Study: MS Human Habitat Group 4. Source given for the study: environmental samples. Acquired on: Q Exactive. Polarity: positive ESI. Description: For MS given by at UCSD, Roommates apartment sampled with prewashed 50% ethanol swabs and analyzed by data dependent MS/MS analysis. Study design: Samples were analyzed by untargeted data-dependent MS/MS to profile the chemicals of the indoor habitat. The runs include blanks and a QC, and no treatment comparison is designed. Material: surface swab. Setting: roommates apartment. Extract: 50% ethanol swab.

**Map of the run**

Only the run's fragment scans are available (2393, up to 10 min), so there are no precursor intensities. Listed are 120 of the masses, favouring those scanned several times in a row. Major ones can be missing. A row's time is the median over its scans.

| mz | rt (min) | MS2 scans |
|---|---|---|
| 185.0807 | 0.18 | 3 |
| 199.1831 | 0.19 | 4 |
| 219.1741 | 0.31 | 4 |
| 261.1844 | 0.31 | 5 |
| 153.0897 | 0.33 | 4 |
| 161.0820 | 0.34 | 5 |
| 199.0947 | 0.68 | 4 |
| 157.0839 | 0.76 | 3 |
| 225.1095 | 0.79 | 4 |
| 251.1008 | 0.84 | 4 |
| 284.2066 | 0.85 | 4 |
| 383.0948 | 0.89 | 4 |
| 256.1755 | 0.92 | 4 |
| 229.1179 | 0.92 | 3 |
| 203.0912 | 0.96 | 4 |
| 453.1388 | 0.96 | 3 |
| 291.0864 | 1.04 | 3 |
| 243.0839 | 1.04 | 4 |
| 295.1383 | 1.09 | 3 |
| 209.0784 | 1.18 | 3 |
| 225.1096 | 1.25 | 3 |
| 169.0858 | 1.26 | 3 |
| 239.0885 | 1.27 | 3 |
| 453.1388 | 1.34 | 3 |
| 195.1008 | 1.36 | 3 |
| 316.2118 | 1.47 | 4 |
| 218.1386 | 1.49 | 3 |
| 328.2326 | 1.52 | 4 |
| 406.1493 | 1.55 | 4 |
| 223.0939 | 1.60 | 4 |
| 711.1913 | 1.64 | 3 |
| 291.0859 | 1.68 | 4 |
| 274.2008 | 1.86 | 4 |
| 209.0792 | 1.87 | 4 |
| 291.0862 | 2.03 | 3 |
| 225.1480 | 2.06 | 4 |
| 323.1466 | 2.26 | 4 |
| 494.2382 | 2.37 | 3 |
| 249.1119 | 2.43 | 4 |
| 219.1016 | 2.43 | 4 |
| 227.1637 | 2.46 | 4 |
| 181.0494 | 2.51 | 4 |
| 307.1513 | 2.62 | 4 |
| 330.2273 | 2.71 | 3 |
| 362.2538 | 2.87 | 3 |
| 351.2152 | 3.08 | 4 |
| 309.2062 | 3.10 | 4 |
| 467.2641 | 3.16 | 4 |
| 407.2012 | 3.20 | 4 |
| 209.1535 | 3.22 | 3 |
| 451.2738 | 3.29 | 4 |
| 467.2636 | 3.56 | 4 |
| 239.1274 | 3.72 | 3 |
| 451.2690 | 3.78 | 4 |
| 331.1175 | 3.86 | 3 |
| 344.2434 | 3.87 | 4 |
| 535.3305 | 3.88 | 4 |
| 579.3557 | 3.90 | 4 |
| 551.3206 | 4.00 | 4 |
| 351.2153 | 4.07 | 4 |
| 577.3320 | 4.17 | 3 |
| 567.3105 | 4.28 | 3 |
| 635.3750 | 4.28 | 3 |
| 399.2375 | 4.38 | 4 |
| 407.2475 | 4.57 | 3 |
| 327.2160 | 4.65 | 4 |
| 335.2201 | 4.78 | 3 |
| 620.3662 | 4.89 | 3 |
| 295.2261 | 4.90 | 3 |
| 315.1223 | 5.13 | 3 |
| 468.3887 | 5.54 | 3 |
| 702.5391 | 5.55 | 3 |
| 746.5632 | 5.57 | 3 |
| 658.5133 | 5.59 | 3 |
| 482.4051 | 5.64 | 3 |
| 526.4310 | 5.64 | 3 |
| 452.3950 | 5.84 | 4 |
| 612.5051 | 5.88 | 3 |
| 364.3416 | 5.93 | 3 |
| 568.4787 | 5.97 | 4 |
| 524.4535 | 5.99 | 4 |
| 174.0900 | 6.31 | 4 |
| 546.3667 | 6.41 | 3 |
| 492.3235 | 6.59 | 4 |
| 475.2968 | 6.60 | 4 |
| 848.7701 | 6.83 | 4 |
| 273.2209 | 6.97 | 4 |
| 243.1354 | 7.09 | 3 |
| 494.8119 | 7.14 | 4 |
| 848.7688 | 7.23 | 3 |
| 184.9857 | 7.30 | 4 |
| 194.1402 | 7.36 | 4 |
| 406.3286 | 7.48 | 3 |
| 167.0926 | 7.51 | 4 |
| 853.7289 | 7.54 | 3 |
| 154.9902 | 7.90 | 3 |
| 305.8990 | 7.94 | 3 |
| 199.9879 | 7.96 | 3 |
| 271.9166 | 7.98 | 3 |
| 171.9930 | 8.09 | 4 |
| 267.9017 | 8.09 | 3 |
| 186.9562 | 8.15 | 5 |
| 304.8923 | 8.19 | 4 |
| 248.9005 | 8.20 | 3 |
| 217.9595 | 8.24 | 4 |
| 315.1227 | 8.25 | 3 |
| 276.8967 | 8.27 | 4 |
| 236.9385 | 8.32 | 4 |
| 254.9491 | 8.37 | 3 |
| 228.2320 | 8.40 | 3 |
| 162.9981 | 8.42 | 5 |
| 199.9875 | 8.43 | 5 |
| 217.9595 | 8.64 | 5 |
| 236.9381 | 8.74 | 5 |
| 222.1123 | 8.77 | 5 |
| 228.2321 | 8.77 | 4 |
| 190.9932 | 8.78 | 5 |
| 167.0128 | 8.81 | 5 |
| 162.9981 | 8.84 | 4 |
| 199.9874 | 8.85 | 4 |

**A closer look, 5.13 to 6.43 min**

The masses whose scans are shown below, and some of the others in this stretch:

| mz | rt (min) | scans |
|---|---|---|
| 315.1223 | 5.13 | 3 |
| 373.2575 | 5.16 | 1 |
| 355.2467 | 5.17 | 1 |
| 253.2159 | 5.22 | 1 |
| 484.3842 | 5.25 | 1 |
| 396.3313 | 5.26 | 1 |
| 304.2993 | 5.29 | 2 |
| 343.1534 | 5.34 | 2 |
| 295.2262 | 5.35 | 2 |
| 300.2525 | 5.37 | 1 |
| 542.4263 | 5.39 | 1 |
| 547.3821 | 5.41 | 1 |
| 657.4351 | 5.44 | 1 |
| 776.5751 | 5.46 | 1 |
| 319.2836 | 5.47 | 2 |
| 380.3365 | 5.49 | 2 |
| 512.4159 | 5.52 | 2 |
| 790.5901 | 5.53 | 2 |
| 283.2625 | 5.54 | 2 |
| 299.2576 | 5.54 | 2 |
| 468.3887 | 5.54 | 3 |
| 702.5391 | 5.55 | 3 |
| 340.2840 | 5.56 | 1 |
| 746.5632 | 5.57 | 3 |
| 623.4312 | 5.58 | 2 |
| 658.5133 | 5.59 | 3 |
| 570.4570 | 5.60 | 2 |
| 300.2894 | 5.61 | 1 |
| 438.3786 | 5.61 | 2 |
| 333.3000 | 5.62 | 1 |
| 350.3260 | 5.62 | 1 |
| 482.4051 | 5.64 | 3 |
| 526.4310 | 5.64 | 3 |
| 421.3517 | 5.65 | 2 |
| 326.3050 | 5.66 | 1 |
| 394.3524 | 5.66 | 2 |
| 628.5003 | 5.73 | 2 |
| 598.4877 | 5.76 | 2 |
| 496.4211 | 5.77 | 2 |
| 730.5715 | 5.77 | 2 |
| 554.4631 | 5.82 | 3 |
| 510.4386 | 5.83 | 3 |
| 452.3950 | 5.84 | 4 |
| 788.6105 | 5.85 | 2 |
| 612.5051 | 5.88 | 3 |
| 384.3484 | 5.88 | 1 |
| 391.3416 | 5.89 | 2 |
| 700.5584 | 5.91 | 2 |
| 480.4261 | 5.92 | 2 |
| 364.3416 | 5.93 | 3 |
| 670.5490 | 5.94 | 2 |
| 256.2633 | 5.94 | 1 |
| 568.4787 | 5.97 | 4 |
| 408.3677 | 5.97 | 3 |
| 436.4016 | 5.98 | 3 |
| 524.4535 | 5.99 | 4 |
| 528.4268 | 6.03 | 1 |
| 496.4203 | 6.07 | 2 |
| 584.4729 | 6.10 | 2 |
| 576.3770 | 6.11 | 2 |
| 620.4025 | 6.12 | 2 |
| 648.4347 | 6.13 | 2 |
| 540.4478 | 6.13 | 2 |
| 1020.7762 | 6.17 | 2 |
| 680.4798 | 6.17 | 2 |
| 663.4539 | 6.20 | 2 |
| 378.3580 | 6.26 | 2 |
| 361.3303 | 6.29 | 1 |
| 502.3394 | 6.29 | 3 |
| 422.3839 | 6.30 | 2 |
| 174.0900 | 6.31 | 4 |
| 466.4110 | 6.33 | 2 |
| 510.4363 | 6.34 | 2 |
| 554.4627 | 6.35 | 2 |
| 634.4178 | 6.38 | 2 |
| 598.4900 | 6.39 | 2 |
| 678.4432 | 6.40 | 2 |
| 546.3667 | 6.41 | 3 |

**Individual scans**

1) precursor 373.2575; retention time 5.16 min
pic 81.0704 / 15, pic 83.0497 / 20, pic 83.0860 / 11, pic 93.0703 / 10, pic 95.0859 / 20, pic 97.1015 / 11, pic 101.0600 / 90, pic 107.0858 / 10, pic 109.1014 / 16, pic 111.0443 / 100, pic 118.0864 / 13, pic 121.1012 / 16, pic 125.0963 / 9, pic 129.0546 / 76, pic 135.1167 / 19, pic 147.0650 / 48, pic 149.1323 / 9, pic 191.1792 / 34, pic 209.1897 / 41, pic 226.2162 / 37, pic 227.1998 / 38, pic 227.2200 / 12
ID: Likely formula C20H36O6 ([M+H]+, ion C20H37O6+).
Annotated peaks:
- 227.1998: C14H27O2+ (loss of C6H10O4)
- 209.1897: C14H25O+ (loss of C6H12O5)
- 191.1792: C14H23+ (loss of C6H14O6)
- 149.1323: C11H17+
- 147.0650: C6H11O4+
- 135.1167: C10H15+
- 129.0546: C6H9O3+
- 121.1012: C9H13+
- 111.0443: C6H7O2+
- 109.1014: C8H13+
- 107.0858: C8H11+
- 101.0600: C5H9O2+
- 97.1015: C7H13+
- 95.0859: C7H11+
- 93.0703: C7H9+
- 83.0860: C6H11+
- 83.0497: C5H7O+
- 81.0704: C6H9+

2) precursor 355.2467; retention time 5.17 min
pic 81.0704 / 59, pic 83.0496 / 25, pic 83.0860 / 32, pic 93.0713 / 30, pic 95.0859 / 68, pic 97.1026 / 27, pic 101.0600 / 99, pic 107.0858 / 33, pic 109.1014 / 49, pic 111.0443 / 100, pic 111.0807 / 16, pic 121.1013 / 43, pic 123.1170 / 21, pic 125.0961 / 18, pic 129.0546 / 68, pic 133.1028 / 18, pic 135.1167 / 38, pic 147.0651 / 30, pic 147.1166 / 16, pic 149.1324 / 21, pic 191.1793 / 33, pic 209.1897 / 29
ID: Appears at about the same time as scan 1, and the two masses fit one molecule, C20H36O6, as [M+H]+ there and [M+H-H2O]+ here. That would make the ion C20H35O5+.
Annotated peaks:
- 209.1897: C14H25O+ (loss of C6H10O4)
- 191.1793: C14H23+ (loss of C6H12O5)
- 149.1324: C11H17+
- 147.1166: C11H15+
- 147.0651: C6H11O4+
- 135.1167: C10H15+
- 129.0546: C6H9O3+
- 123.1170: C9H15+
- 121.1013: C9H13+
- 111.0807: C7H11O+
- 111.0443: C6H7O2+
- 109.1014: C8H13+
- 107.0858: C8H11+
- 101.0600: C5H9O2+
- 95.0859: C7H11+
- 83.0860: C6H11+
- 83.0496: C5H7O+
- 81.0704: C6H9+

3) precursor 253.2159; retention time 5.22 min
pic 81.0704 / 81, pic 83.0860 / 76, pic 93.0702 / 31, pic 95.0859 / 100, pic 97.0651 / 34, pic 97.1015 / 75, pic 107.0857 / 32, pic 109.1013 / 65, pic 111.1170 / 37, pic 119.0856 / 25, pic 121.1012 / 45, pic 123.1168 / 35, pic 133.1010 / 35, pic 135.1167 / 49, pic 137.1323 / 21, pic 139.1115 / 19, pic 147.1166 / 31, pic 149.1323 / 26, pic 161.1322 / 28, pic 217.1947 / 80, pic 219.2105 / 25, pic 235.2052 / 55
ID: Composition C16H29O2+; not identified further.
Annotated peaks:
- 235.2052: C16H27O+ (loss of H2O)
- 217.1947: C16H25+ (loss of 2 H2O)
- 149.1323: C11H17+ (loss of C5H12O2)
- 139.1115: C9H15O+ (loss of C7H14O)
- 137.1323: C10H17+ (loss of C6H12O2)
- 135.1167: C10H15+ (loss of C6H14O2)
- 133.1010: C10H13+
- 123.1168: C9H15+ (loss of C7H14O2)
- 121.1012: C9H13+ (loss of C7H16O2)
- 119.0856: C9H11+
- 111.1170: C8H15+ (loss of C8H14O2)
- 109.1013: C8H13+ (loss of C8H16O2)
- 107.0857: C8H11+ (loss of C8H18O2)
- 97.1015: C7H13+ (loss of C9H16O2)
- 97.0651: C6H9O+ (loss of C10H20O)
- 95.0859: C7H11+ (loss of C9H18O2)
- 93.0702: C7H9+ (loss of C9H20O2)
- 83.0860: C6H11+ (loss of C10H18O2)
- 81.0704: C6H9+ (loss of C10H20O2)

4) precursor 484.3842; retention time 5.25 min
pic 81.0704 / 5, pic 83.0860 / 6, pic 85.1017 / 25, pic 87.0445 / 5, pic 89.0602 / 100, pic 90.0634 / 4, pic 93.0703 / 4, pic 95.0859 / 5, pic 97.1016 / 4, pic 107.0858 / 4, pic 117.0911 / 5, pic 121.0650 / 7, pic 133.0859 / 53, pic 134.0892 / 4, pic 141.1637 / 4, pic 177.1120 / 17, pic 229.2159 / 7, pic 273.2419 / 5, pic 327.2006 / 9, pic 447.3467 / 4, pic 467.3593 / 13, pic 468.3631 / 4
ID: Likely formula C24H50O8 ([M+NH4]+, ion C24H54NO8+). Likely class: Organooxygen compounds.
Annotated peaks:
- 467.3593: C24H51O8+ (loss of NH3)
- 327.2006: C14H31O8+ (loss of C10H23N)
- 229.2159: C14H29O2+
- 177.1120: C8H17O4+
- 133.0859: C6H13O3+
- 121.0650: C8H9O+
- 117.0911: C6H13O2+
- 107.0858: C8H11+
- 95.0859: C7H11+
- 93.0703: C7H9+
- 89.0602: C4H9O2+
- 87.0445: C4H7O2+
- 85.1017: C6H13+
- 83.0860: C6H11+
- 81.0704: C6H9+
Chance of each structure for C24H50O8 [M+NH4]+:
- CCCCCCCCCCOCCOCCOCCOCCOCCOCCOCCO (50%)
- other (50%)

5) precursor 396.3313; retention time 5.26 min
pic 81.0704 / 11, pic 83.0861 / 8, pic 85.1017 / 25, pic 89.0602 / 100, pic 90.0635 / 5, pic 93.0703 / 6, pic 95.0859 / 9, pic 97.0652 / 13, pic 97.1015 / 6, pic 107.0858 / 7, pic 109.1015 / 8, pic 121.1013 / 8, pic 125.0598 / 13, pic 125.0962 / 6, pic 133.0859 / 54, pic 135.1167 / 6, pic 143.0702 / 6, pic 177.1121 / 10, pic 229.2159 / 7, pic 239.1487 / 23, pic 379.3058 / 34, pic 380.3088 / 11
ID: Likely formula C20H42O6 ([M+NH4]+, ion C20H46NO6+).
Annotated peaks:
- 379.3058: C20H43O6+ (loss of NH3)
- 239.1487: C10H23O6+ (loss of C10H23N)
- 177.1121: C8H17O4+
- 143.0702: C7H11O3+
- 135.1167: C10H15+
- 133.0859: C6H13O3+
- 125.0598: C7H9O2+
- 121.1013: C9H13+
- 109.1015: C8H13+
- 107.0858: C8H11+
- 97.1015: C7H13+
- 97.0652: C6H9O+
- 95.0859: C7H11+
- 93.0703: C7H9+
- 89.0602: C4H9O2+
- 85.1017: C6H13+
- 83.0861: C6H11+
- 81.0704: C6H9+
Chance of each structure for C20H42O6 [M+NH4]+:
- 2-[2-[2-[2-(2-decoxyethoxy)ethoxy]ethoxy]ethoxy]ethanol, CCCCCCCCCCOCCOCCOCCOCCOCCO (52%)
- CCCCC(C)CCCCOCCOCCOCCOCCOCCO (6%)
- CCCCCCC(C)CCOCCOCCOCCOCCOCCO (5%)
- CC(C)CCCCCCCOCCOCCOCCOCCOCCO (4%)
- CCCCCC(C)CCCOCCOCCOCCOCCOCCO (4%)
- other (29%)

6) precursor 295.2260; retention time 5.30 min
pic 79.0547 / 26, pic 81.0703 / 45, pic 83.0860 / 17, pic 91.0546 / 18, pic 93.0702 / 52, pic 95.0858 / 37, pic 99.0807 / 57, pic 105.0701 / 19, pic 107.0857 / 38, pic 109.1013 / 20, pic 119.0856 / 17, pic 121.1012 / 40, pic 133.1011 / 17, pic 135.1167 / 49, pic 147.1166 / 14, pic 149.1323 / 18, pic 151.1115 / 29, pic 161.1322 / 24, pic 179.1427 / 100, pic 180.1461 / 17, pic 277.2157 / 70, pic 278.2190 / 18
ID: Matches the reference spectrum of FA 18:3;O: C18H30O3, ion [M+H]+. Only the carbons, unsaturation and extra oxygens of the chain are known.
Annotated peaks:
- 277.2157: C18H29O2+ (loss of H2O)
- 179.1427: C12H19O+ (loss of C6H12O2)
- 161.1322: C12H17+ (loss of C6H14O3)
- 151.1115: C10H15O+ (loss of C8H16O2)
- 149.1323: C11H17+ (loss of C7H14O3)
- 147.1166: C11H15+ (loss of C7H16O3)
- 135.1167: C10H15+ (loss of C8H16O3)
- 133.1011: C10H13+ (loss of C8H18O3)
- 121.1012: C9H13+ (loss of C9H18O3)
- 119.0856: C9H11+ (loss of C9H20O3)
- 109.1013: C8H13+ (loss of C10H18O3)
- 107.0857: C8H11+ (loss of C10H20O3)
- 105.0701: C8H9+ (loss of C10H22O3)
- 99.0807: C6H11O+ (loss of C12H20O2)
- 95.0858: C7H11+
- 93.0702: C7H9+
- 91.0546: C7H7+
- 83.0860: C6H11+
- 81.0703: C6H9+
- 79.0547: C6H7+

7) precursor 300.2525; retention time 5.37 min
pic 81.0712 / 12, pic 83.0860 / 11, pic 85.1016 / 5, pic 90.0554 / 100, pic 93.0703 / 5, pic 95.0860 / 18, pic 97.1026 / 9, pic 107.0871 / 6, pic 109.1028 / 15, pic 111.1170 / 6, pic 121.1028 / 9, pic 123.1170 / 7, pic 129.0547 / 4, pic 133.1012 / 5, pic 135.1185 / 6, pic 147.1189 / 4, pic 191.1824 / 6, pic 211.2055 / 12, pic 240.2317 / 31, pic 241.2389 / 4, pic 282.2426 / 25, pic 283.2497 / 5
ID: Likely formula C17H33NO3 ([M+H]+, ion C17H34NO3+). Likely class: Carboxylic acids and derivatives.
Annotated peaks:
- 282.2426: C17H32NO2+ (loss of H2O)
- 240.2317: C15H30NO+ (loss of C2H4O2)
- 211.2055: C14H27O+ (loss of C3H7NO2)
- 133.1012: C10H13+
- 129.0547: C6H9O3+ (loss of C11H25N)
- 123.1170: C9H15+ (loss of C8H19NO3)
- 111.1170: C8H15+ (loss of C9H19NO3)
- 95.0860: C7H11+
- 93.0703: C7H9+
- 90.0554: C3H8NO2+
- 85.1016: C6H13+
- 83.0860: C6H11+
Chance of each structure for C17H33NO3 [M+H]+:
- 3-(tetradecanoylamino)propanoic acid, CCCCCCCCCCCCCC(=O)NCCC(=O)O (36%)
- other (64%)

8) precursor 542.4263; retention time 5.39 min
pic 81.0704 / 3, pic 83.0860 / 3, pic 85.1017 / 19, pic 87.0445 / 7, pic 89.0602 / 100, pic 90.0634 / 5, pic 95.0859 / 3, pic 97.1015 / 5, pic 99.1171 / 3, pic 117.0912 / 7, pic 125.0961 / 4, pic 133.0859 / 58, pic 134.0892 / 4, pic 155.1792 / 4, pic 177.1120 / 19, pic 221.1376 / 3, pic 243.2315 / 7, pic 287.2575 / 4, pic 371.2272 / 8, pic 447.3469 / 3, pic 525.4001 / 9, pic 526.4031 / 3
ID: [M+NH4]+ of C27H56O9; a weak lead is CCCCCCCCCCCOCCOCCOCCOCCOCCOCCOCCOCCO or something close to it.
Annotated peaks:
- 525.4001: C27H57O9+ (loss of NH3)
- 371.2272: C16H35O9+ (loss of C11H25N)
- 243.2315: C15H31O2+
- 177.1120: C8H17O4+
- 133.0859: C6H13O3+
- 117.0912: C6H13O2+
- 97.1015: C7H13+
- 89.0602: C4H9O2+
- 87.0445: C4H7O2+
- 85.1017: C6H13+
Chance of each structure for C27H56O9 [M+NH4]+:
- CCCCCCCCCCCOCCOCCOCCOCCOCCOCCOCCOCCO (43%)
- other (57%)

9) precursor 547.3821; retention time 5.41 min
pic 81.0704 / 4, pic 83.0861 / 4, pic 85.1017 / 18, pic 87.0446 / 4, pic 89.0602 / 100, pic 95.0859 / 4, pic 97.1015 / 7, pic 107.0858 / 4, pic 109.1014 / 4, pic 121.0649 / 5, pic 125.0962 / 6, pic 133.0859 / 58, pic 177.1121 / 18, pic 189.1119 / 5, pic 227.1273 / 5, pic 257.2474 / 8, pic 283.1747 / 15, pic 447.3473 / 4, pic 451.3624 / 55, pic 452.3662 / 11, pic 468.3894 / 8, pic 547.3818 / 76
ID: Comes out with scan 8, and the two masses fit one molecule, C27H56O9, as [M+NH4]+ there and [M+Na]+ here. That would make the ion C27H56NaO9+.
Annotated peaks:
- 547.3818: C27H56NaO9+ precursor
- 451.3624: C24H51O7+ (loss of C3H5NaO2)
- 283.1747: C12H27O7+
- 257.2474: C16H33O2+
- 227.1273: C12H19O4+
- 189.1119: C9H17O4+
- 177.1121: C8H17O4+
- 133.0859: C6H13O3+
- 121.0649: C8H9O+
- 109.1014: C8H13+
- 97.1015: C7H13+
- 95.0859: C7H11+
- 89.0602: C4H9O2+
- 87.0446: C4H7O2+
- 85.1017: C6H13+
- 83.0861: C6H11+

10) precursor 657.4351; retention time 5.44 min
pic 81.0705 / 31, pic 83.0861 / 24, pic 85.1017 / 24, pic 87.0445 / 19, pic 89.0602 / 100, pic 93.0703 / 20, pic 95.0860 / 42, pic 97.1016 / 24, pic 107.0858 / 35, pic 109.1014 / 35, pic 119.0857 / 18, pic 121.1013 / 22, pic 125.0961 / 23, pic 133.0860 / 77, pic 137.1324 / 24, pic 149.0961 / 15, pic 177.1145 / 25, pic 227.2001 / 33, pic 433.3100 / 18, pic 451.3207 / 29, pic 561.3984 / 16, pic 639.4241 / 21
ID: Formula only (level 4): C39H60O8, [M+H]+.
Annotated peaks:
- 639.4241: C39H59O7+ (loss of H2O)
- 451.3207: C30H43O3+
- 433.3100: C30H41O2+
- 227.2001: C14H27O2+
- 149.0961: C10H13O+
- 137.1324: C10H17+
- 121.1013: C9H13+
- 119.0857: C9H11+
- 109.1014: C8H13+
- 107.0858: C8H11+
- 97.1016: C7H13+
- 95.0860: C7H11+
- 93.0703: C7H9+
- 87.0445: C4H7O2+
- 85.1017: C6H13+
- 83.0861: C6H11+
- 81.0705: C6H9+

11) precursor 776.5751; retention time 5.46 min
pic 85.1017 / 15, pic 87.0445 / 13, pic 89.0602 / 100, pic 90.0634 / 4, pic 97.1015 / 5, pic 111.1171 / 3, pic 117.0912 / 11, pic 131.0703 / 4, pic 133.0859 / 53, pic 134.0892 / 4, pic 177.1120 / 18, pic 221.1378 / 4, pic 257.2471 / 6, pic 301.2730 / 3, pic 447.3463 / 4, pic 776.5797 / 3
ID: Likely formula C38H78O14 ([M+NH4]+, ion C38H82NO14+).
Annotated peaks:
- 776.5797: C38H82NO14+ precursor
- 257.2471: C16H33O2+
- 177.1120: C8H17O4+
- 133.0859: C6H13O3+
- 131.0703: C6H11O3+
- 117.0912: C6H13O2+
- 97.1015: C7H13+
- 89.0602: C4H9O2+
- 87.0445: C4H7O2+
- 85.1017: C6H13+

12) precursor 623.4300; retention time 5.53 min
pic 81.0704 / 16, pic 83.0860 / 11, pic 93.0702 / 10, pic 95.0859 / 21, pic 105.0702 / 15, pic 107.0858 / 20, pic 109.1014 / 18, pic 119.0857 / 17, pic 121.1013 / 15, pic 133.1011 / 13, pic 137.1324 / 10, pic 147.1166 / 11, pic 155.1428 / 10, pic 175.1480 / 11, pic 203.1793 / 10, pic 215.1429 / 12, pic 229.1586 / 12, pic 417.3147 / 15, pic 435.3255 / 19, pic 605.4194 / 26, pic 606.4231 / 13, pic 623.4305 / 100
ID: Composition C39H59O6+; not identified further.
Annotated peaks:
- 623.4305: C39H59O6+ precursor
- 605.4194: C39H57O5+ (loss of H2O)
- 435.3255: C30H43O2+ (loss of C9H16O4)
- 417.3147: C30H41O+
- 229.1586: C16H21O+
- 215.1429: C15H19O+
- 203.1793: C15H23+
- 175.1480: C13H19+
- 155.1428: C10H19O+
- 147.1166: C11H15+
- 137.1324: C10H17+
- 133.1011: C10H13+
- 121.1013: C9H13+
- 119.0857: C9H11+
- 109.1014: C8H13+
- 107.0858: C8H11+
- 105.0702: C8H9+
- 95.0859: C7H11+
- 93.0702: C7H9+
- 83.0860: C6H11+
- 81.0704: C6H9+

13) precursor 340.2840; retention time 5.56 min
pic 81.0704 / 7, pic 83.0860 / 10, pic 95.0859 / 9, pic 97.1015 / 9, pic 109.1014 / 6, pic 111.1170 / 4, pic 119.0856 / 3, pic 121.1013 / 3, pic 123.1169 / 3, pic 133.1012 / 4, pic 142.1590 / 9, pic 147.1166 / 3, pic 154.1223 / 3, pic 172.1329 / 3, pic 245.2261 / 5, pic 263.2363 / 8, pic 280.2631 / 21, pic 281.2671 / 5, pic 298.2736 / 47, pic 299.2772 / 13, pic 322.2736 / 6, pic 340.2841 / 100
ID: Likely formula C20H37NO3 ([M+H]+, ion C20H38NO3+).
Annotated peaks:
- 340.2841: C20H38NO3+ precursor
- 322.2736: C20H36NO2+ (loss of H2O)
- 298.2736: C18H36NO2+ (loss of C2H2O)
- 280.2631: C18H34NO+ (loss of C2H4O2)
- 263.2363: C18H31O+ (loss of C2H7NO2)
- 245.2261: C18H29+
- 172.1329: C9H18NO2+ (loss of C11H20O)
- 154.1223: C9H16NO+ (loss of C11H22O2)
- 147.1166: C11H15+
- 142.1590: C9H20N+ (loss of C11H18O3)
- 133.1012: C10H13+
- 123.1169: C9H15+
- 121.1013: C9H13+
- 119.0856: C9H11+
- 111.1170: C8H15+
- 109.1014: C8H13+
- 97.1015: C7H13+
- 95.0859: C7H11+
- 83.0860: C6H11+
- 81.0704: C6H9+

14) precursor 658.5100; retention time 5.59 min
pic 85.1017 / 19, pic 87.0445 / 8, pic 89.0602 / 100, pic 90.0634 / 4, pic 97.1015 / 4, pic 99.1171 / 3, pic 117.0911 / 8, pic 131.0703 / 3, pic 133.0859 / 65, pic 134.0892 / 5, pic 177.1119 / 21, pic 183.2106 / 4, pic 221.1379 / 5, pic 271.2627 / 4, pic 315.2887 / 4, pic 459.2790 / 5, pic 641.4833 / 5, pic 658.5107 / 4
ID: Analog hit: Polidocanol | CCCCCCCCCCCCOCCOCCOCCOCCOCCOCCOCCOCCOCCO | [M+NH4]+ | delta +58.0419 | +C3H6O. Formula C33H68O11, [M+NH4]+. The formula is firmer than the structure.
Annotated peaks:
- 658.5107: C33H72NO11+ precursor
- 641.4833: C33H69O11+ (loss of NH3)
- 315.2887: C19H39O3+
- 271.2627: C17H35O2+
- 221.1379: C10H21O5+
- 177.1119: C8H17O4+
- 133.0859: C6H13O3+
- 131.0703: C6H11O3+
- 117.0911: C6H13O2+
- 99.1171: C7H15+
- 97.1015: C7H13+
- 89.0602: C4H9O2+
- 87.0445: C4H7O2+
- 85.1017: C6H13+

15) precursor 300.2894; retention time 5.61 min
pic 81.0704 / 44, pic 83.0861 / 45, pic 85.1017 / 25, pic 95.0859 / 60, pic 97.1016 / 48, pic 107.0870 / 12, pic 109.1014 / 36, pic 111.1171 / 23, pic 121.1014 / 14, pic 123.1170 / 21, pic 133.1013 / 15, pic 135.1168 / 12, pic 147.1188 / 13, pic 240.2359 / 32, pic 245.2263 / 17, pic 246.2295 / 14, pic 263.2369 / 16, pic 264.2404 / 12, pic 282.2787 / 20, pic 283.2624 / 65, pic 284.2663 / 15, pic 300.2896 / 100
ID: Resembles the [M+H]+ spectrum of Heptadecanoyl Ethanolamide (CCCCCCCCCCCCCCCCC(=O)NCCO, m/z 314.3054); the precursor differs by -CH2. So [M+H]+ of C18H37NO2. The link is tentative.
Annotated peaks:
- 300.2896: C18H38NO2+ precursor
- 283.2624: C18H35O2+ (loss of NH3)
- 282.2787: C18H36NO+ (loss of H2O)
- 135.1168: C10H15+
- 133.1013: C10H13+
- 123.1170: C9H15+
- 121.1014: C9H13+
- 111.1171: C8H15+ (loss of C10H23NO2)
- 109.1014: C8H13+
- 97.1016: C7H13+
- 95.0859: C7H11+
- 85.1017: C6H13+
- 83.0861: C6H11+
- 81.0704: C6H9+

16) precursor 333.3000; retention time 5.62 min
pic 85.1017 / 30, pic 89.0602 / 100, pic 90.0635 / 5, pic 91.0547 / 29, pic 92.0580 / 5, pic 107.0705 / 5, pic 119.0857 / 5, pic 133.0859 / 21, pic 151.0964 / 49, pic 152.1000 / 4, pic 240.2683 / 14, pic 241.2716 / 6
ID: Composition C19H41O4+; not identified further.
Annotated peaks:
- 151.0964: C6H15O4+ (loss of C13H26)
- 119.0857: C9H11+
- 107.0705: C4H11O3+
- 91.0547: C7H7+
- 85.1017: C6H13+

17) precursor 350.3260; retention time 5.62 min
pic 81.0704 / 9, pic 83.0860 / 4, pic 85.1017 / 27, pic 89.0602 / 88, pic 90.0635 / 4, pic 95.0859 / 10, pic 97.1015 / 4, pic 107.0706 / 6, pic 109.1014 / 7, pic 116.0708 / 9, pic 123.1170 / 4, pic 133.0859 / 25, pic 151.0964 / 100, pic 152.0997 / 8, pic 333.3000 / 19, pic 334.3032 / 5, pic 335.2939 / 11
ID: [M+NH4]+ of C19H40O4; a weak lead is 2-[2-(2-tridecoxyethoxy)ethoxy]ethanol, CCCCCCCCCCCCCOCCOCCOCCO or something close to it.
Annotated peaks:
- 333.3000: C19H41O4+ (loss of NH3)
- 151.0964: C6H15O4+ (loss of C13H29N)
- 123.1170: C9H15+
- 109.1014: C8H13+
- 107.0706: C4H11O3+
- 95.0859: C7H11+
- 85.1017: C6H13+
- 81.0704: C6H9+

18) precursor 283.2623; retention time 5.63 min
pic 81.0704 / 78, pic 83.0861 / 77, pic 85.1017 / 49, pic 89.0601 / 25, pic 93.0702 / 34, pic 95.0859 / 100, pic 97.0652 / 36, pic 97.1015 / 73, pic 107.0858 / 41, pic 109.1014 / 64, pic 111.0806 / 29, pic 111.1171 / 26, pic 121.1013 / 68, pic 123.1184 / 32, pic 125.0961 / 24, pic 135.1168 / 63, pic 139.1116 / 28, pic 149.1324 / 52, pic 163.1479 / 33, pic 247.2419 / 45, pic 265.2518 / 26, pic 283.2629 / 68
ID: Comes out with scan 15, and the two masses fit one molecule, C18H37NO2, as [M+H]+ there and [M+H-NH3]+ here. Without that clue: C18H34O2, [M+H]+: FA 18:1 or an isomer (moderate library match). The chain is known only by its carbons and double bonds.
Annotated peaks:
- 283.2629: C18H35O2+ precursor
- 265.2518: C18H33O+ (loss of H2O)
- 247.2419: C18H31+ (loss of 2 H2O)
- 149.1324: C11H17+
- 139.1116: C9H15O+ (loss of C9H20O)
- 135.1168: C10H15+
- 121.1013: C9H13+
- 111.1171: C8H15+ (loss of C10H20O2)
- 111.0806: C7H11O+ (loss of C11H24O)
- 109.1014: C8H13+ (loss of C10H22O2)
- 107.0858: C8H11+
- 97.1015: C7H13+ (loss of C11H22O2)
- 97.0652: C6H9O+ (loss of C12H26O)
- 95.0859: C7H11+ (loss of C11H24O2)
- 93.0702: C7H9+
- 85.1017: C6H13+ (loss of C12H22O2)
- 83.0861: C6H11+
- 81.0704: C6H9+

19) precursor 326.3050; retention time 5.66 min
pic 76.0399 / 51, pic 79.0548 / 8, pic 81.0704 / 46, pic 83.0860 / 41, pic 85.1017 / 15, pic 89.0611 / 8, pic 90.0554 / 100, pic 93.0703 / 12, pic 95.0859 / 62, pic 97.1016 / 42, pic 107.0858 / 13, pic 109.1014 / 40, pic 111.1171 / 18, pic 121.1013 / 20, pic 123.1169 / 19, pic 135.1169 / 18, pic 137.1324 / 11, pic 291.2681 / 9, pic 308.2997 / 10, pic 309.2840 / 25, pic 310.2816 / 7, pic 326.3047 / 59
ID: Composition C20H40NO2+; not identified further.
Annotated peaks:
- 326.3047: C20H40NO2+ precursor
- 291.2681: C20H35O+ (loss of H2O + NH3)
- 137.1324: C10H17+ (loss of C10H23NO2)
- 135.1169: C10H15+
- 123.1169: C9H15+
- 121.1013: C9H13+
- 111.1171: C8H15+
- 109.1014: C8H13+
- 107.0858: C8H11+
- 97.1016: C7H13+
- 95.0859: C7H11+
- 93.0703: C7H9+
- 90.0554: C3H8NO2+
- 85.1017: C6H13+
- 83.0860: C6H11+
- 81.0704: C6H9+
- 79.0548: C6H7+
- 76.0399: C2H6NO2+

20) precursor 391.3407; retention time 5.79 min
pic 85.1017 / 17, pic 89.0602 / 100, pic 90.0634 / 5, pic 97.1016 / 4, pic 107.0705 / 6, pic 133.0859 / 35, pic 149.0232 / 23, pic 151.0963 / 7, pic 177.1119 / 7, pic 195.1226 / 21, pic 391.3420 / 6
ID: Composition C22H47O5+; not identified further. Likely class: Organooxygen compounds.
Annotated peaks:
- 391.3420: C22H47O5+ precursor
- 195.1226: C8H19O5+ (loss of C14H28)
- 151.0963: C6H15O4+
- 107.0705: C4H11O3+
- 85.1017: C6H13+

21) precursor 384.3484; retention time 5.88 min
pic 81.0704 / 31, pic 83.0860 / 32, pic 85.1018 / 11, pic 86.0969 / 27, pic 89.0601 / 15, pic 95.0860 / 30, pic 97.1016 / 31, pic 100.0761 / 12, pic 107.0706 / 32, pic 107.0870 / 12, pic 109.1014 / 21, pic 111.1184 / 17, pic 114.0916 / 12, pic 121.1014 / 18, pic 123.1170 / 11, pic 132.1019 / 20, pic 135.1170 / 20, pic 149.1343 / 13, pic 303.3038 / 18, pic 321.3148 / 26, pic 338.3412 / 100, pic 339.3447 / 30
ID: Tentative composition C23H46NO3+.
Annotated peaks:
- 338.3412: C22H44NO+ (loss of CH2O2)
- 321.3148: C22H41O+ (loss of CH5NO2)
- 303.3038: C22H39+
- 135.1170: C10H15+
- 132.1019: C6H14NO2+
- 123.1170: C9H15+
- 121.1014: C9H13+
- 114.0916: C6H12NO+
- 109.1014: C8H13+
- 107.0706: C4H11O3+
- 100.0761: C5H10NO+
- 97.1016: C7H13+
- 95.0860: C7H11+
- 86.0969: C5H12N+
- 85.1018: C6H13+
- 83.0860: C6H11+
- 81.0704: C6H9+

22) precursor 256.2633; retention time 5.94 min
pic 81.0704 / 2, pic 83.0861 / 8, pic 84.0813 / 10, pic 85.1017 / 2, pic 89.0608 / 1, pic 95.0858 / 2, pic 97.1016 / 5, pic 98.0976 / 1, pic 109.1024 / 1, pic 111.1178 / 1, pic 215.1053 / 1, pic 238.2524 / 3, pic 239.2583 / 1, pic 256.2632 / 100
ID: Likely formula C16H33NO ([M+H]+, ion C16H34NO+).
Annotated peaks:
- 256.2632: C16H34NO+ precursor
- 238.2524: C16H32N+ (loss of H2O)
- 111.1178: C8H15+ (loss of C8H19NO)
- 97.1016: C7H13+ (loss of C9H21NO)
- 95.0858: C7H11+
- 85.1017: C6H13+ (loss of C10H21NO)
- 84.0813: C5H10N+ (loss of C11H24O)
- 83.0861: C6H11+ (loss of C10H23NO)
- 81.0704: C6H9+

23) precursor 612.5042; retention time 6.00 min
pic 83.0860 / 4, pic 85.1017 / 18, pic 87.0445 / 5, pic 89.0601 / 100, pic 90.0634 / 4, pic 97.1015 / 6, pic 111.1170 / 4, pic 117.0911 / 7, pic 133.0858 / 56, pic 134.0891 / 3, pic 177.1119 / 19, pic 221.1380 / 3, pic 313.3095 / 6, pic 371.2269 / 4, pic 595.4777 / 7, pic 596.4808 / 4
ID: Likely formula C32H66O9 ([M+NH4]+, ion C32H70NO9+). Likely class: Organooxygen compounds.
Annotated peaks:
- 595.4777: C32H67O9+ (loss of NH3)
- 371.2269: C16H35O9+
- 313.3095: C20H41O2+
- 117.0911: C6H13O2+
- 97.1015: C7H13+
- 87.0445: C4H7O2+
- 85.1017: C6H13+
- 83.0860: C6H11+
Chance of each structure for C32H66O9 [M+NH4]+:
- CCCCCCCCCCCCCCCCOCCOCCOCCOCCOCCOCCOCCOCCO (53%)
- other (47%)

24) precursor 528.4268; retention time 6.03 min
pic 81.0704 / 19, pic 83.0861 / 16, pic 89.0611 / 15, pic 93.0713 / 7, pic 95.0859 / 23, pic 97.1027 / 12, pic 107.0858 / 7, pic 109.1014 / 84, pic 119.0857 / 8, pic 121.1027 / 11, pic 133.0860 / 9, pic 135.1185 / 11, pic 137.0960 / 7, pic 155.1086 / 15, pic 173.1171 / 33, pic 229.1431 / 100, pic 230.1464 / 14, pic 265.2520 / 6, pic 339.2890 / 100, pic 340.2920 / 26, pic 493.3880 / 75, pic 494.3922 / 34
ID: Likely formula C30H54O6 ([M+NH4]+, ion C30H58NO6+).
Annotated peaks:
- 493.3880: C30H53O5+ (loss of H2O + NH3)
- 339.2890: C21H39O3+ (loss of C9H19NO3)
- 265.2520: C18H33O+
- 229.1431: C12H21O4+
- 173.1171: C9H17O3+
- 137.0960: C9H13O+
- 119.0857: C9H11+
- 109.1014: C8H13+
- 107.0858: C8H11+
- 95.0859: C7H11+
- 83.0861: C6H11+
- 81.0704: C6H9+

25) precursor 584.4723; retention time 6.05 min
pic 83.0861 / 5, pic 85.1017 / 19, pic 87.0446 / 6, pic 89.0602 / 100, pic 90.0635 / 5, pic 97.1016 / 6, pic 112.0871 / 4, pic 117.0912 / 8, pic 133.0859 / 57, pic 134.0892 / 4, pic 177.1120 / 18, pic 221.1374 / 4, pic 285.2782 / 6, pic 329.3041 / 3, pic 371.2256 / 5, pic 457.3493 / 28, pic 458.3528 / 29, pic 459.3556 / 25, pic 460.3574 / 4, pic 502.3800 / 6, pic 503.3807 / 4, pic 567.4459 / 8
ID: Likely formula C30H62O9 ([M+NH4]+, ion C30H66NO9+).
Annotated peaks:
- 567.4459: C30H63O9+ (loss of NH3)
- 285.2782: C18H37O2+
- 177.1120: C8H17O4+
- 133.0859: C6H13O3+
- 117.0912: C6H13O2+
- 97.1016: C7H13+
- 89.0602: C4H9O2+
- 87.0446: C4H7O2+
- 85.1017: C6H13+
- 83.0861: C6H11+
Chance of each structure for C30H62O9 [M+NH4]+:
- CCCCCCCCCCCCCCOCCOCCOCCOCCOCCOCCOCCOCCO (46%)
- other (54%)

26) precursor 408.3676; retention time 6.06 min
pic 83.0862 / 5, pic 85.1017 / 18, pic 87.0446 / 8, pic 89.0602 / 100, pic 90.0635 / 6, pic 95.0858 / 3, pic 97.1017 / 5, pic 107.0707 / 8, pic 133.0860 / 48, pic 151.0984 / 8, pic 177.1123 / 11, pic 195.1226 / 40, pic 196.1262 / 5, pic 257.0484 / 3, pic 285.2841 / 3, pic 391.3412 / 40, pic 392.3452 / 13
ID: [M+NH4]+ of C22H46O5; a weak lead is 2-[2-[2-(2-tetradecoxyethoxy)ethoxy]ethoxy]ethanol, CCCCCCCCCCCCCCOCCOCCOCCOCCO or something close to it. Likely class: Organooxygen compounds.
Annotated peaks:
- 391.3412: C22H47O5+ (loss of NH3)
- 195.1226: C8H19O5+
- 107.0707: C4H11O3+
- 97.1017: C7H13+
- 87.0446: C4H7O2+
- 85.1017: C6H13+
- 83.0862: C6H11+

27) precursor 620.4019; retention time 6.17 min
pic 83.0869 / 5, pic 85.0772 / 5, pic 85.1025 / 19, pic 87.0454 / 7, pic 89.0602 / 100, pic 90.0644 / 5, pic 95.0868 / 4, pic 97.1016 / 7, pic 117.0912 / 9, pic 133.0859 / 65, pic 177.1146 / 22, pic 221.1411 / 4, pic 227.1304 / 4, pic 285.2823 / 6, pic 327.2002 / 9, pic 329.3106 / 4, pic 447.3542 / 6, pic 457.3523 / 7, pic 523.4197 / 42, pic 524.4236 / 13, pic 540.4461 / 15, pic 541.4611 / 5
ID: Composition C28H62NO11S+; not identified further.
Annotated peaks:
- 523.4197: C28H59O8+ (loss of H3NO3S)
- 457.3523: C26H49O6+
- 177.1146: C11H15NO+•
- 133.0859: C6H13O3+
- 117.0912: C6H13O2+
- 97.1016: C7H13+
- 89.0602: C4H9O2+

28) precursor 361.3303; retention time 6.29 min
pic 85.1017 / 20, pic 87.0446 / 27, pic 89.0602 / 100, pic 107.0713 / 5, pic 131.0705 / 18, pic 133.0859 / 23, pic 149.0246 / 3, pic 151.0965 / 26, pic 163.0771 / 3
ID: Composition C21H45O4+; not identified further.
Annotated peaks:
- 151.0965: C6H15O4+
- 131.0705: C6H11O3+
- 107.0713: C4H11O3+
- 87.0446: C4H7O2+
- 85.1017: C6H13+

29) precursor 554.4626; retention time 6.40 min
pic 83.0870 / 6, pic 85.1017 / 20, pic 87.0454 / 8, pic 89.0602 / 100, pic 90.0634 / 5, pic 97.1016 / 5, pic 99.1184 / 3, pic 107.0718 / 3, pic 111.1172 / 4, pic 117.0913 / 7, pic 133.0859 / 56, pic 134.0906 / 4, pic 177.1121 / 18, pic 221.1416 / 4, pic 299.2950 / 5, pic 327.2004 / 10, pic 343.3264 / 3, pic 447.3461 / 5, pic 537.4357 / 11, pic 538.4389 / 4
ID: Likely formula C29H60O8 ([M+NH4]+, ion C29H64NO8+).
Annotated peaks:
- 537.4357: C29H61O8+ (loss of NH3)
- 327.2004: C14H31O8+
- 299.2950: C19H39O2+
- 117.0913: C6H13O2+
- 111.1172: C8H15+
- 97.1016: C7H13+
- 85.1017: C6H13+
Chance of each structure for C29H60O8 [M+NH4]+:
- CCCCCCCCCCCCCCCOCCOCCOCCOCCOCCOCCOCCO (48%)
- other (52%)

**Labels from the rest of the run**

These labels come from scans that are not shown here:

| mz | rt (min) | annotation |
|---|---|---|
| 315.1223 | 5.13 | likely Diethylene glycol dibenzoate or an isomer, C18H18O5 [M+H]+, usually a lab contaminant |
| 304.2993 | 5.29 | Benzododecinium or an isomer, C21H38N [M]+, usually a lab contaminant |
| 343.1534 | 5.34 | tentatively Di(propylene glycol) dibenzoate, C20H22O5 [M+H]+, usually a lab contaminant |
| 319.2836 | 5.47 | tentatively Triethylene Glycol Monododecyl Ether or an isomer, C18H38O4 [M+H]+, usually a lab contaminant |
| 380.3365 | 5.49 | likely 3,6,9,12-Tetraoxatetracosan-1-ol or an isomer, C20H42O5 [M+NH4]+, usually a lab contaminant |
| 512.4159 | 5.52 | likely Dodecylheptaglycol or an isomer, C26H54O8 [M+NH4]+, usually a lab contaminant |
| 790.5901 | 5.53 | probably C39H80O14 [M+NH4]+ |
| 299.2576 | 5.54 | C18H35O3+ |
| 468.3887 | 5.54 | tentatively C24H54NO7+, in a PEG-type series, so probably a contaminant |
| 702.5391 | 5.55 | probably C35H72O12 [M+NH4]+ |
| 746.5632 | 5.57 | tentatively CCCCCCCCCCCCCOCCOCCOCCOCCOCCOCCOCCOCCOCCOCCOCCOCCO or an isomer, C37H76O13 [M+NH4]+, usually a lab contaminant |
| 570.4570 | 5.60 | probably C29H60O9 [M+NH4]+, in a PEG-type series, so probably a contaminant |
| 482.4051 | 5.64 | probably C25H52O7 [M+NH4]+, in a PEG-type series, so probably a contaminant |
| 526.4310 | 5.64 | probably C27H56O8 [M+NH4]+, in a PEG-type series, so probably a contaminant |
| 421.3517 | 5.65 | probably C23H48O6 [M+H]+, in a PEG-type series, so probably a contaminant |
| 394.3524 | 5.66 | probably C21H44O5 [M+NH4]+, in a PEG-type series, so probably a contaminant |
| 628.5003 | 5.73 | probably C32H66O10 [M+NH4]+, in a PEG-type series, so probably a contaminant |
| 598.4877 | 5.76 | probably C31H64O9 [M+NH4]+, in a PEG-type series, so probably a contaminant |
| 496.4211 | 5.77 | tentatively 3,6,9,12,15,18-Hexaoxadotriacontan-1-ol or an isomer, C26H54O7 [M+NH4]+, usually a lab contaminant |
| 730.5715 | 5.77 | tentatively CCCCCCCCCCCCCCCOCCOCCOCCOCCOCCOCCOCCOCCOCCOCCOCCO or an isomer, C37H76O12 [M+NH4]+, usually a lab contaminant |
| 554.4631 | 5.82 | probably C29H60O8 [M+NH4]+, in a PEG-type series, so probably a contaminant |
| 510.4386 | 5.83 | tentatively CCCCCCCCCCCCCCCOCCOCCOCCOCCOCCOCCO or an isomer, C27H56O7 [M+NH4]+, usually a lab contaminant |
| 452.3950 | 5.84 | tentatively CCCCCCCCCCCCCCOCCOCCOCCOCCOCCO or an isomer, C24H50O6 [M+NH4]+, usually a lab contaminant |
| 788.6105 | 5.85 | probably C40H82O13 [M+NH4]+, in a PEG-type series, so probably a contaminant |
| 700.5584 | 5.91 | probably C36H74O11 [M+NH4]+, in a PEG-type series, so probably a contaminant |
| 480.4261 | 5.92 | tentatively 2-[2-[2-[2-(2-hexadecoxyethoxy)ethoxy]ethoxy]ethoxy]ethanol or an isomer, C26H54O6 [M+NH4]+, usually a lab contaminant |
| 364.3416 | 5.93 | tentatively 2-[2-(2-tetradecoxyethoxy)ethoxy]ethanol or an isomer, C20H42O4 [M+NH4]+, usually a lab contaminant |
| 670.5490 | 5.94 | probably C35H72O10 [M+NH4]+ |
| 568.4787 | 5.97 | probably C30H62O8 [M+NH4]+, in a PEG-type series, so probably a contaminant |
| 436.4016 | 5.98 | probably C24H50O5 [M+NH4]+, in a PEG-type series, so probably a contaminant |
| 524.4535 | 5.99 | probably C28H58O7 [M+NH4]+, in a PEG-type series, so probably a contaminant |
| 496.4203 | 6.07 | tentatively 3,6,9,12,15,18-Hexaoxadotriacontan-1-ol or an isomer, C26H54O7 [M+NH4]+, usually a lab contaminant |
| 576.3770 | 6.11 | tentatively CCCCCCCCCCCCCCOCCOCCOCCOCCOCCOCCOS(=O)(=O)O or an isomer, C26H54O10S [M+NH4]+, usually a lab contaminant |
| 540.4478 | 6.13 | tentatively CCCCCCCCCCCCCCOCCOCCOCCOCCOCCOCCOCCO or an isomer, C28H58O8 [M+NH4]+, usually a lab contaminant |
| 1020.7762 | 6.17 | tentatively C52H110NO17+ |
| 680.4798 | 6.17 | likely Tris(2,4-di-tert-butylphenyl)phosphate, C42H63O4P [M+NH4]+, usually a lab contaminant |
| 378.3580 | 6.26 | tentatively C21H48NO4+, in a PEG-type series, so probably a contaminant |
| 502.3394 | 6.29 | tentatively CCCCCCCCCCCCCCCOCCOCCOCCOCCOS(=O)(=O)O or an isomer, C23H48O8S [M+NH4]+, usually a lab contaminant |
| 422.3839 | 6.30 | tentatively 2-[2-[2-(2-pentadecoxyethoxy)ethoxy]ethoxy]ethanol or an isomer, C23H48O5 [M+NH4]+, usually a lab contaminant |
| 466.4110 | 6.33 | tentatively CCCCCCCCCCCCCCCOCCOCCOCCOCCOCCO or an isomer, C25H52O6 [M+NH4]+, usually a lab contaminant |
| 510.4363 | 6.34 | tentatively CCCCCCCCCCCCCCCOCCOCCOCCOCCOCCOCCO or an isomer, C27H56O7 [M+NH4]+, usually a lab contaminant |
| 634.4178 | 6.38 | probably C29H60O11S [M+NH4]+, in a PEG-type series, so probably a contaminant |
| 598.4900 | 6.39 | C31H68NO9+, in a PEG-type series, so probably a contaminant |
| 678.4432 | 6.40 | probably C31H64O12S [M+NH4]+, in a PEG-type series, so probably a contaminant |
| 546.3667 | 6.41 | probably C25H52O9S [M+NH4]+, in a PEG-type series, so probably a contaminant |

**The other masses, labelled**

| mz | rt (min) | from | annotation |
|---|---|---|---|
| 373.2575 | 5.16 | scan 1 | probably C20H36O6 [M+H]+ |
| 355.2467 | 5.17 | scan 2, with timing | probably [M+H-H2O]+ of the molecule that gives 373.2575 (C20H36O6) |
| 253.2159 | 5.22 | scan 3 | C16H29O2+ |
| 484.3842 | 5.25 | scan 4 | probably C24H50O8 [M+NH4]+ |
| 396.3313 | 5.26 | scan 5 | probably C20H42O6 [M+NH4]+ |
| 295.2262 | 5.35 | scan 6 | putatively FA 18:3;O, C18H30O3 [M+H]+ |
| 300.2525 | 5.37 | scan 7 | probably C17H33NO3 [M+H]+ |
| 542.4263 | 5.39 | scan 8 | tentatively CCCCCCCCCCCOCCOCCOCCOCCOCCOCCOCCOCCO or an isomer, C27H56O9 [M+NH4]+, usually a lab contaminant |
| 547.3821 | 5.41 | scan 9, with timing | probably [M+Na]+ of the molecule that gives 542.4263 (tentatively CCCCCCCCCCCOCCOCCOCCOCCOCCOCCOCCOCCO or an isomer), usually a lab contaminant |
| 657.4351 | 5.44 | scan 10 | probably C39H60O8 [M+H]+ |
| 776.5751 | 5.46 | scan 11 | probably C38H78O14 [M+NH4]+, in a PEG-type series, so probably a contaminant |
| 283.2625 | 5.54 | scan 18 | tentatively FA 18:1 or an isomer, C18H34O2 [M+H]+ |
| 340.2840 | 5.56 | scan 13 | probably C20H37NO3 [M+H]+ |
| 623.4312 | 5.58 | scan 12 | C39H59O6+ |
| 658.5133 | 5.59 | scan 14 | probably C33H68O11 [M+NH4]+ |
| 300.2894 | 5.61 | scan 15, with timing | probably [M+NH4]+ of the molecule that gives 283.2625 (tentatively FA 18:1 or an isomer) |
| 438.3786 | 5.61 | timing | probably [M+NH4]+ of the molecule that gives 421.3517 (C23H48O6), in a PEG-type series, so probably a contaminant |
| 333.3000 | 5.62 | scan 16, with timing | probably [M+H]+ of the molecule that gives 350.3260 (tentatively 2-[2-(2-tridecoxyethoxy)ethoxy]ethanol or an isomer), usually a lab contaminant |
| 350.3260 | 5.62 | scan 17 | tentatively 2-[2-(2-tridecoxyethoxy)ethoxy]ethanol or an isomer, C19H40O4 [M+NH4]+, usually a lab contaminant |
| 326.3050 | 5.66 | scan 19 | C20H40NO2+ |
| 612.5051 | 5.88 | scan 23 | probably C32H66O9 [M+NH4]+, in a PEG-type series, so probably a contaminant |
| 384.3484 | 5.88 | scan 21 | tentatively C23H46NO3+ |
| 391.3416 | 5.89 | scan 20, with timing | probably [M+H]+ of the molecule that gives 408.3677 (C22H46O5), usually a lab contaminant |
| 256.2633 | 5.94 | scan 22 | probably C16H33NO [M+H]+ |
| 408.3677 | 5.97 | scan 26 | tentatively 2-[2-[2-(2-tetradecoxyethoxy)ethoxy]ethoxy]ethanol or an isomer, C22H46O5 [M+NH4]+, usually a lab contaminant |
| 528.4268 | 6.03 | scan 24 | probably C30H54O6 [M+NH4]+ |
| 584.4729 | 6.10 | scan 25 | probably C30H62O9 [M+NH4]+, in a PEG-type series, so probably a contaminant |
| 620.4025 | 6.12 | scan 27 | C28H62NO11S+, in a PEG-type series, so probably a contaminant |
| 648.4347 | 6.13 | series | probably an ethoxylated polymer, in a series with steps of C2H4O |
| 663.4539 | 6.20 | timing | probably [M+H]+ of the molecule that gives 680.4798 (likely Tris(2,4-di-tert-butylphenyl)phosphate), usually a lab contaminant |
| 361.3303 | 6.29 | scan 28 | C21H45O4+ |
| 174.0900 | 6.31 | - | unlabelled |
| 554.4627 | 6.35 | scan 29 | probably C29H60O8 [M+NH4]+, in a PEG-type series, so probably a contaminant |

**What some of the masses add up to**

- At 5.16 min, 2 masses probably come from one molecule, C20H36O6: 373.2575 [M+H]+ and 355.2467 [M+H-H2O]+.
- At 5.39 min, 2 masses probably come from one molecule, tentatively CCCCCCCCCCCOCCOCCOCCOCCOCCOCCOCCOCCO or an isomer (C27H56O9), usually a lab contaminant: 542.4263 [M+NH4]+ and 547.3821 [M+Na]+.
- At 5.54 min, 2 masses probably come from one molecule, tentatively FA 18:1 or an isomer (C18H34O2): 283.2625 [M+H]+ and 300.2894 [M+NH4]+.
- At 5.62 min, 2 masses probably come from one molecule, tentatively 2-[2-(2-tridecoxyethoxy)ethoxy]ethanol or an isomer (C19H40O4), usually a lab contaminant: 350.3260 [M+NH4]+ and 333.3000 [M+H]+.
- At 5.65 min, 2 masses probably come from one molecule, C23H48O6, in a PEG-type series, so probably a contaminant: 421.3517 [M+H]+ and 438.3786 [M+NH4]+.
- At 5.97 min, 2 masses probably come from one molecule, tentatively 2-[2-[2-(2-tetradecoxyethoxy)ethoxy]ethoxy]ethanol or an isomer (C22H46O5), usually a lab contaminant: 408.3677 [M+NH4]+ and 391.3416 [M+H]+.
- At 6.17 min, 2 masses probably come from one molecule, likely Tris(2,4-di-tert-butylphenyl)phosphate (C42H63O4P), usually a lab contaminant: 680.4798 [M+NH4]+ and 663.4539 [M+H]+.